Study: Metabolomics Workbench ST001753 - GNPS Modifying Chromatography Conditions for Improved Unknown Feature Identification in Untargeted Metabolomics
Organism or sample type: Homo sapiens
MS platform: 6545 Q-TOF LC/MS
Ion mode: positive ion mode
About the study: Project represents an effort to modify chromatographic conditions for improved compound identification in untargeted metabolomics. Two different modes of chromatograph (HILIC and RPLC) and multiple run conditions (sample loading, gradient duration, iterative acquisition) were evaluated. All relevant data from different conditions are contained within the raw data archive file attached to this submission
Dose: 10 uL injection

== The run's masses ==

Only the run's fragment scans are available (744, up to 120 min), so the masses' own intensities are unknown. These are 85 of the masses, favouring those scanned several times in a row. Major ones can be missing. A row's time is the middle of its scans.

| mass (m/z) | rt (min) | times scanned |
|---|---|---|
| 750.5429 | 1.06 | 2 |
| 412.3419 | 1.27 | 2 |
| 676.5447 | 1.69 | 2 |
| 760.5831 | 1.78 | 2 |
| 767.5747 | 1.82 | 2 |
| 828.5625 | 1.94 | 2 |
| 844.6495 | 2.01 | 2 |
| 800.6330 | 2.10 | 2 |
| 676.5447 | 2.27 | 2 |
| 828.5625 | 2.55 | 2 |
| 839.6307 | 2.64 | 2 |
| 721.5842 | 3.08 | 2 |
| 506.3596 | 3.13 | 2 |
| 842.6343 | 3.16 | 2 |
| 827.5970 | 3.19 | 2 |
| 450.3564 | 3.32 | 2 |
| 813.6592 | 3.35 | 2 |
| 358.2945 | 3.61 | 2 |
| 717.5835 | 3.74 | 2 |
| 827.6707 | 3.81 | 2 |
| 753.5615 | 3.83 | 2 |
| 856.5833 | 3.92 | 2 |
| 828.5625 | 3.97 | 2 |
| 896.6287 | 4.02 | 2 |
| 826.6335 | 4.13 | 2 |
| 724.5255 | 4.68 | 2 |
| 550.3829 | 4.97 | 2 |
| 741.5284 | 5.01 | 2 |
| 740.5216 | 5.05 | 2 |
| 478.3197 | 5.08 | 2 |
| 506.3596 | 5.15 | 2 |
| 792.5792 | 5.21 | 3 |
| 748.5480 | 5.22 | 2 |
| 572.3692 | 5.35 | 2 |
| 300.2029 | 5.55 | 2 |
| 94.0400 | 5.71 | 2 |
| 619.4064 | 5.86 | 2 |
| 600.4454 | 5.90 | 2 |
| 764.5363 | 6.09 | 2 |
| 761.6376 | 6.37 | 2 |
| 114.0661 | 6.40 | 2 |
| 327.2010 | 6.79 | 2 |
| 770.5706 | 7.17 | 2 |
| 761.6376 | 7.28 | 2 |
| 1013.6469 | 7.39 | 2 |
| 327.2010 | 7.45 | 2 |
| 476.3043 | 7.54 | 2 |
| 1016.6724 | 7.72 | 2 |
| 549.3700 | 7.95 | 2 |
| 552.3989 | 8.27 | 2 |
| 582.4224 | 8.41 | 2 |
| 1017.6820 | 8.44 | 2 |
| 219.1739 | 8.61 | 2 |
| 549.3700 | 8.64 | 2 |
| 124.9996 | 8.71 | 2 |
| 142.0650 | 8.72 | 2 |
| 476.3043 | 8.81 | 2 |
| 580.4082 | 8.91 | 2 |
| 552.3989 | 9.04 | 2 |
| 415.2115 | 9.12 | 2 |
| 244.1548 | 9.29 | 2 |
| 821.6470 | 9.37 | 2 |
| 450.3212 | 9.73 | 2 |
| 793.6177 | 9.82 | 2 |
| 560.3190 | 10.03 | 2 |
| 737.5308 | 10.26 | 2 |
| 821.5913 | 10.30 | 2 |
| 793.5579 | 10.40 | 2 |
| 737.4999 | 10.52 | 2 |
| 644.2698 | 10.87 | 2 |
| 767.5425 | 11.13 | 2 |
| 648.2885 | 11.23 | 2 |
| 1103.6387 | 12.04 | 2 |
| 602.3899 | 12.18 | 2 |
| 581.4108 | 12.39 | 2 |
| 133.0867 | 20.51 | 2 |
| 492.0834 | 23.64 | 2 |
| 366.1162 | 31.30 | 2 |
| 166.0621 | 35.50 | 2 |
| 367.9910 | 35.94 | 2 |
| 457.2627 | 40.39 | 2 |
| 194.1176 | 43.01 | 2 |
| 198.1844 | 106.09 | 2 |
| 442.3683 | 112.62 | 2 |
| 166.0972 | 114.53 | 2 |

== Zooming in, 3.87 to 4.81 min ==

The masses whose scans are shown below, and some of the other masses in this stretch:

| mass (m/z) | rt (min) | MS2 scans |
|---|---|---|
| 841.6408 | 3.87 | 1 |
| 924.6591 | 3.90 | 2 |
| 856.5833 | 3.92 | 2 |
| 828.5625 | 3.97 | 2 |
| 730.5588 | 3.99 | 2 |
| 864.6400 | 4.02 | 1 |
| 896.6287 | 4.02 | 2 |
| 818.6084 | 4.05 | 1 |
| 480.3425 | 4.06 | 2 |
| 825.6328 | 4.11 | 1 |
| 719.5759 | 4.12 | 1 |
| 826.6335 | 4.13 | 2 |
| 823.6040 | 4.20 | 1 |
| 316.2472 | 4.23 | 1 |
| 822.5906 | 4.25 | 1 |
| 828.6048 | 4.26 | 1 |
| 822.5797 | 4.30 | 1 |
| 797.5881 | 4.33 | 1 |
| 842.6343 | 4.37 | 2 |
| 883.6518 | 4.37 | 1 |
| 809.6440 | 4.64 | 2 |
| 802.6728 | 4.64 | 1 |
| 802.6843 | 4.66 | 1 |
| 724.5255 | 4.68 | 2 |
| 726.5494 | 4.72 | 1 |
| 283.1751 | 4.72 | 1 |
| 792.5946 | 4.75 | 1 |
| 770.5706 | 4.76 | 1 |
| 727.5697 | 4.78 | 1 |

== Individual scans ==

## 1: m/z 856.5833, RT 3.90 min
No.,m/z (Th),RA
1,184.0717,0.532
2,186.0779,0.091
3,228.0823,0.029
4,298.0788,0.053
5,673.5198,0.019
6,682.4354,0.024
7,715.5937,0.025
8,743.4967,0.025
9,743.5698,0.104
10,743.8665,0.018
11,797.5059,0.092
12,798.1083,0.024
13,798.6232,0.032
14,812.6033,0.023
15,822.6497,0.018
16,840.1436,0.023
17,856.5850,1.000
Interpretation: C50H83NO8P+; most likely C50H84NO9P as [M+H-H2O]+. No structure assigned. Estimated probability 0.74.
Peak assignments:
  743.4967 = C44H72O7P+
  743.5698 = C46H80O5P+
  797.5059 = C47H74O8P+ (C3H9N lost)
  856.5850 = C50H83NO8P+ precursor

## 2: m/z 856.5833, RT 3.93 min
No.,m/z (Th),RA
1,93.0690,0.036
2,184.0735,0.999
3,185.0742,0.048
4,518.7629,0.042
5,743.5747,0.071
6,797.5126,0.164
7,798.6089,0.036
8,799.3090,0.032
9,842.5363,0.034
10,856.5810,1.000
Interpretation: C50H83NO8P+; most likely C50H82NO8P as [M+H]+. No structure assigned. Estimated probability 0.91. Likely class: Glycerophospholipids.
Peak assignments:
  743.5747 = C46H80O5P+
  797.5126 = C47H74O8P+ (C3H9N lost)
  856.5810 = C50H83NO8P+ precursor

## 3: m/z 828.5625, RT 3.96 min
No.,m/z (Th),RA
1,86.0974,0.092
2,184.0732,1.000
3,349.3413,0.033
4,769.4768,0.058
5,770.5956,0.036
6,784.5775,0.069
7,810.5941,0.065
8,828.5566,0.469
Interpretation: C48H79NO8P+; most likely C48H78NO8P as [M+H]+. No structure assigned. Estimated probability 0.88. Likely class: Glycerophospholipids.
Peak assignments:
  86.0974 = C5H12N+
  769.4768 = C45H70O8P+ (C3H9N lost)
  828.5566 = C48H79NO8P+ precursor

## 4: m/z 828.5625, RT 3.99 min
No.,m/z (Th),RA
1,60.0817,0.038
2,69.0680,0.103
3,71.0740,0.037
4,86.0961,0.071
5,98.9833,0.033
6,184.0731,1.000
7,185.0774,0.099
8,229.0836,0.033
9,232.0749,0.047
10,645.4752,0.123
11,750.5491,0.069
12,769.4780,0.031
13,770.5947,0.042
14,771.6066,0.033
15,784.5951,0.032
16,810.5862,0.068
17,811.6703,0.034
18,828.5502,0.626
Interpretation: C48H79NO8P+; most likely C48H78NO8P as [M+H]+. No structure assigned. Estimated probability 0.85. Likely class: Glycerophospholipids.
Peak assignments:
  86.0961 = C5H12N+
  232.0749 = C16H10NO+
  828.5502 = C48H79NO8P+ precursor

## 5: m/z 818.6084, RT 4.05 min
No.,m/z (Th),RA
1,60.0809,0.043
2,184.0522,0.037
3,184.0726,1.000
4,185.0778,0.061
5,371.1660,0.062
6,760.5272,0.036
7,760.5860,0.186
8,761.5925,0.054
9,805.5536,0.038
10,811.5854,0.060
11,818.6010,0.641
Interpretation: ether phosphatidylcholine; PC O-40:7; C48H84NO7P; [M+H]+. Only the total of carbons and double bonds is known.
Peak assignments:
  60.0809 = C3H10N+
  818.6010 = C48H85NO7P+ precursor

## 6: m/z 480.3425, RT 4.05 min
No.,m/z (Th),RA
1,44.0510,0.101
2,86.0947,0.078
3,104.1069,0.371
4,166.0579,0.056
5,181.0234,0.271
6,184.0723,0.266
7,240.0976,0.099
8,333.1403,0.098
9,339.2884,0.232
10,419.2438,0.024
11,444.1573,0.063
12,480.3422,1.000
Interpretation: Probably LPC O-16:1, C24H50NO6P, as [M+H]+. A better scan would help confirm this. Estimated probability 0.71.
Peak assignments:
  104.1069 = C5H14NO+
  240.0976 = C8H19NO5P+
  339.2884 = C21H39O3+
  480.3422 = C24H51NO6P+ precursor

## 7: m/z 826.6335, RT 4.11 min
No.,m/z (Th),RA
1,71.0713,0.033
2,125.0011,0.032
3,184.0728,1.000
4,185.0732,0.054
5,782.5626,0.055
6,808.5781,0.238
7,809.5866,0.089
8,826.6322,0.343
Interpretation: Composition C47H89NO8P+; not identified further. Estimated probability 0.96. Likely class: Glycerophospholipids.
Peak assignments:
  782.5626 = C44H81NO8P+ (C3H8 lost)
  826.6322 = C47H89NO8P+ precursor

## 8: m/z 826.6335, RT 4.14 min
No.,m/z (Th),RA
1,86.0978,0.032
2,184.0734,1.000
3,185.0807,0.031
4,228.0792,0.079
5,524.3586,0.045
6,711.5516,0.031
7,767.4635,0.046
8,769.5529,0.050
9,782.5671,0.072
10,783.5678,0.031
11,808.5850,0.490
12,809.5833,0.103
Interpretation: Composition C47H89NO8P+; not identified further. Estimated probability 0.96. Likely class: Glycerophospholipids.
Peak assignments:
  782.5671 = C44H81NO8P+ (C3H8 lost)

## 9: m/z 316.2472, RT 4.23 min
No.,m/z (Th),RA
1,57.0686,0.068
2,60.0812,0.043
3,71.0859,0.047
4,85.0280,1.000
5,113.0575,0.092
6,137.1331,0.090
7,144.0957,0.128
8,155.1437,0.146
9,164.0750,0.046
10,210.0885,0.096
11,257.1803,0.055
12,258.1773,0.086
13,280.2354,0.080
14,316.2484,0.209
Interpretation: Composition C17H34NO4+; not identified further. Estimated probability 1.00.
Peak assignments:
  57.0686 = C4H9+
  60.0812 = C3H10N+
  71.0859 = C5H11+
  85.0280 = C4H5O2+
  137.1331 = C10H17+
  155.1437 = C10H19O+
  316.2484 = C17H34NO4+ precursor

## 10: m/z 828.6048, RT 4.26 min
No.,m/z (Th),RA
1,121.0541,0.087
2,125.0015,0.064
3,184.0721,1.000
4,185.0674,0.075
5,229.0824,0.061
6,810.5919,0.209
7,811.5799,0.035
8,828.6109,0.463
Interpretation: C46H87NO9P+; most likely C46H86NO9P as [M+H]+. No structure assigned. Estimated probability 0.77.
Peak assignments:
  229.0824 = C7H18O6P+
  828.6109 = C46H87NO9P+ precursor

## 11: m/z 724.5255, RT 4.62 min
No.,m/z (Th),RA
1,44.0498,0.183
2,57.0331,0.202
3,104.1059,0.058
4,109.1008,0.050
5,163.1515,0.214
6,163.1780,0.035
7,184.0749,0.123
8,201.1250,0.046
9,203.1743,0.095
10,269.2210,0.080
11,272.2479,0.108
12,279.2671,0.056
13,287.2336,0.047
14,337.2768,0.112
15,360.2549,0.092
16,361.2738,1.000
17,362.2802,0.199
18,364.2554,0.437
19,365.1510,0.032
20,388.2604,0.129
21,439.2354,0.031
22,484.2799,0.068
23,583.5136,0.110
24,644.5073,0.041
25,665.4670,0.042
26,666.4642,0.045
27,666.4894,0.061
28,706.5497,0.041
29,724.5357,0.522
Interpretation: Composition C41H75NO7P+; not identified further. Estimated probability 0.99. Likely class: Glycerophospholipids.
Peak assignments:
  44.0498 = C2H6N+
  57.0331 = C3H5O+
  104.1059 = C5H14NO+
  109.1008 = C8H13+
  279.2671 = C19H35O+
  337.2768 = C24H35N+•
  360.2549 = C22H34NO3+
  361.2738 = C23H37O3+
  362.2802 = C19H41NO3P+
  484.2799 = C25H43NO6P+
  666.4894 = C38H69NO6P+ (C3H6O lost)

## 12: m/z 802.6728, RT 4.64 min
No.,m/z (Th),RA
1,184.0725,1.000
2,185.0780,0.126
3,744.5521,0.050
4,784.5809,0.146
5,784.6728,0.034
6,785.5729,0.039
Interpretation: [M+H]+ of PC O-38:1, C46H92NO7P (rule-based lipid annotation). Only the total of carbons and double bonds is known.

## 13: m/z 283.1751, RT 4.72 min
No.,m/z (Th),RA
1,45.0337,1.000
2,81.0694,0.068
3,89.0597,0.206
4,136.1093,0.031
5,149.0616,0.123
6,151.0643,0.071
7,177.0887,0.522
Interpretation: [M+H]+ of C12H26O7: Hexaethylene glycol, OCCOCCOCCOCCOCCOCCO, or an isomer much like it. Estimated probability 0.92. Likely class: Organooxygen compounds.
Possible structures for C12H26O7 [M+H]+ (probability):
  47% Hexaethylene glycol, OCCOCCOCCOCCOCCOCCO
  53% other
Peak assignments:
  45.0337 = C2H5O+
  81.0694 = C6H9+
  89.0597 = C4H9O2+

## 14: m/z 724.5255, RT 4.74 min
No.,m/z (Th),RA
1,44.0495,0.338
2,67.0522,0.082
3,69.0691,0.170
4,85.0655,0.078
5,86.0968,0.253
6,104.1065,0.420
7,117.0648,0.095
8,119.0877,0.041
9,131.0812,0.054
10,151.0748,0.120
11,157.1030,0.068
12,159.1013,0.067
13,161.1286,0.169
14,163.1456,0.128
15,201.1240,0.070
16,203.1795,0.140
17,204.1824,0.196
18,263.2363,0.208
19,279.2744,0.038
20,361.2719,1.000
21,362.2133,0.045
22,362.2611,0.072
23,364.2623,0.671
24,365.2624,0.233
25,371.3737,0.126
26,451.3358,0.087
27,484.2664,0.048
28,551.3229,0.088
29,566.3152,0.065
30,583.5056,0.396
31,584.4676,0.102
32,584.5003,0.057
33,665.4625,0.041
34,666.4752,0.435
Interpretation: Probably PE O-36:5, C41H74NO7P, as [M+H]+. Estimated probability 0.75.
Peak assignments:
  44.0495 = C2H6N+
  69.0691 = C5H9+
  85.0655 = C5H9O+
  86.0968 = C5H12N+
  104.1065 = C5H14NO+
  151.0748 = C9H11O2+
  159.1013 = C8H15O3+
  203.1795 = C15H23+
  263.2363 = C18H31O+
  361.2719 = C23H37O3+
  362.2133 = C24H28NO2+
  451.3358 = C27H48O3P+
  583.5056 = C39H67O3+

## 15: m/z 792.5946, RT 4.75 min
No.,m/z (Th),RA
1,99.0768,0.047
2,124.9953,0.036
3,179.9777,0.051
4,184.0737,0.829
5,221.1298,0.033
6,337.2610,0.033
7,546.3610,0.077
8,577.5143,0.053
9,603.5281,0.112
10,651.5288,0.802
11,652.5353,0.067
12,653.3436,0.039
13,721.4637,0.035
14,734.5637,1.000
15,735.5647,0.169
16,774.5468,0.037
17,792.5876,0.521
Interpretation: Level 3: PC O-38:6 | C46H82NO7P | [M+H]+.
Peak assignments:
  734.5637 = C44H79O6P+•
  792.5876 = C46H83NO7P+ precursor

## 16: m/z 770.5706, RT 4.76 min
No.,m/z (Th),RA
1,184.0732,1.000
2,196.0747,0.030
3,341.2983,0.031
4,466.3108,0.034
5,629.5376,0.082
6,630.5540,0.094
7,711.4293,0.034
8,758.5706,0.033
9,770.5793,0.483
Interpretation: Composition C43H81NO8P+; not identified further. Estimated probability 0.93. Likely class: Glycerophospholipids.
Peak assignments:
  630.5540 = C37H77NO4P+

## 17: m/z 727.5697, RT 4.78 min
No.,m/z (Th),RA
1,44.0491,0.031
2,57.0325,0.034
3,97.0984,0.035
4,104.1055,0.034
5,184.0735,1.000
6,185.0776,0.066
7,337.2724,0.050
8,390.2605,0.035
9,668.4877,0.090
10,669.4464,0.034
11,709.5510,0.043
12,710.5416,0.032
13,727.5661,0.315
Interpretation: C41H80N2O6P+; most likely C41H79N2O6P as [M+H]+. No structure assigned. Estimated probability 0.90. Likely class: Sphingolipids.
Peak assignments:
  337.2724 = C21H37O3+
  727.5661 = C41H80N2O6P+ precursor

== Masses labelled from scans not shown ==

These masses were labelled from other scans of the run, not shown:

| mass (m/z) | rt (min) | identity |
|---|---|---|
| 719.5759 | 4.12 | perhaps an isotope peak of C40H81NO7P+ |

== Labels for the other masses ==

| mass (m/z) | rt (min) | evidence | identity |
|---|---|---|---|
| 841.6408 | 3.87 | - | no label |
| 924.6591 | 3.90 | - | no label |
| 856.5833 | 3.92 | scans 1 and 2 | probably C50H84NO9P [M+H-H2O]+ |
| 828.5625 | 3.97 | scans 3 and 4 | probably C48H78NO8P [M+H]+ |
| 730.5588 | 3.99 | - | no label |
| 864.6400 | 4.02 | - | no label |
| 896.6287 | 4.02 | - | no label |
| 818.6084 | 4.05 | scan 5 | PC O-40:7, C48H84NO7P [M+H]+ |
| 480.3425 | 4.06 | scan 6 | likely LPC O-16:1, C24H50NO6P [M+H]+ |
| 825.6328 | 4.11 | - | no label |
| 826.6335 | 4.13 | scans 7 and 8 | C47H89NO8P+ |
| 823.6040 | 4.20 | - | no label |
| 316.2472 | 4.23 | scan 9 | C17H34NO4+ |
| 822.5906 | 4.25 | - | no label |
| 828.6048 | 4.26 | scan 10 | probably C46H86NO9P [M+H]+ |
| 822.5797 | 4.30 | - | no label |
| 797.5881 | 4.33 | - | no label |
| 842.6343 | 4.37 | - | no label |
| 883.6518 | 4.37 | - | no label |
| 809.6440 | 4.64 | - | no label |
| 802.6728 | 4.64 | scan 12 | PC O-38:1, C46H92NO7P [M+H]+ |
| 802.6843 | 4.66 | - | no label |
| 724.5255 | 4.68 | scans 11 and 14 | likely PE O-36:5, C41H74NO7P [M+H]+ |
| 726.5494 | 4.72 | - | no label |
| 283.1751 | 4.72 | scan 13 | Hexaethylene glycol or an isomer, C12H26O7 [M+H]+, usually a lab contaminant |
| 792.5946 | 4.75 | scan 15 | PC O-38:6, C46H82NO7P [M+H]+ |
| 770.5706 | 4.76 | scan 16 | C43H81NO8P+ |
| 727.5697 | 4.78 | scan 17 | probably C41H79N2O6P [M+H]+ |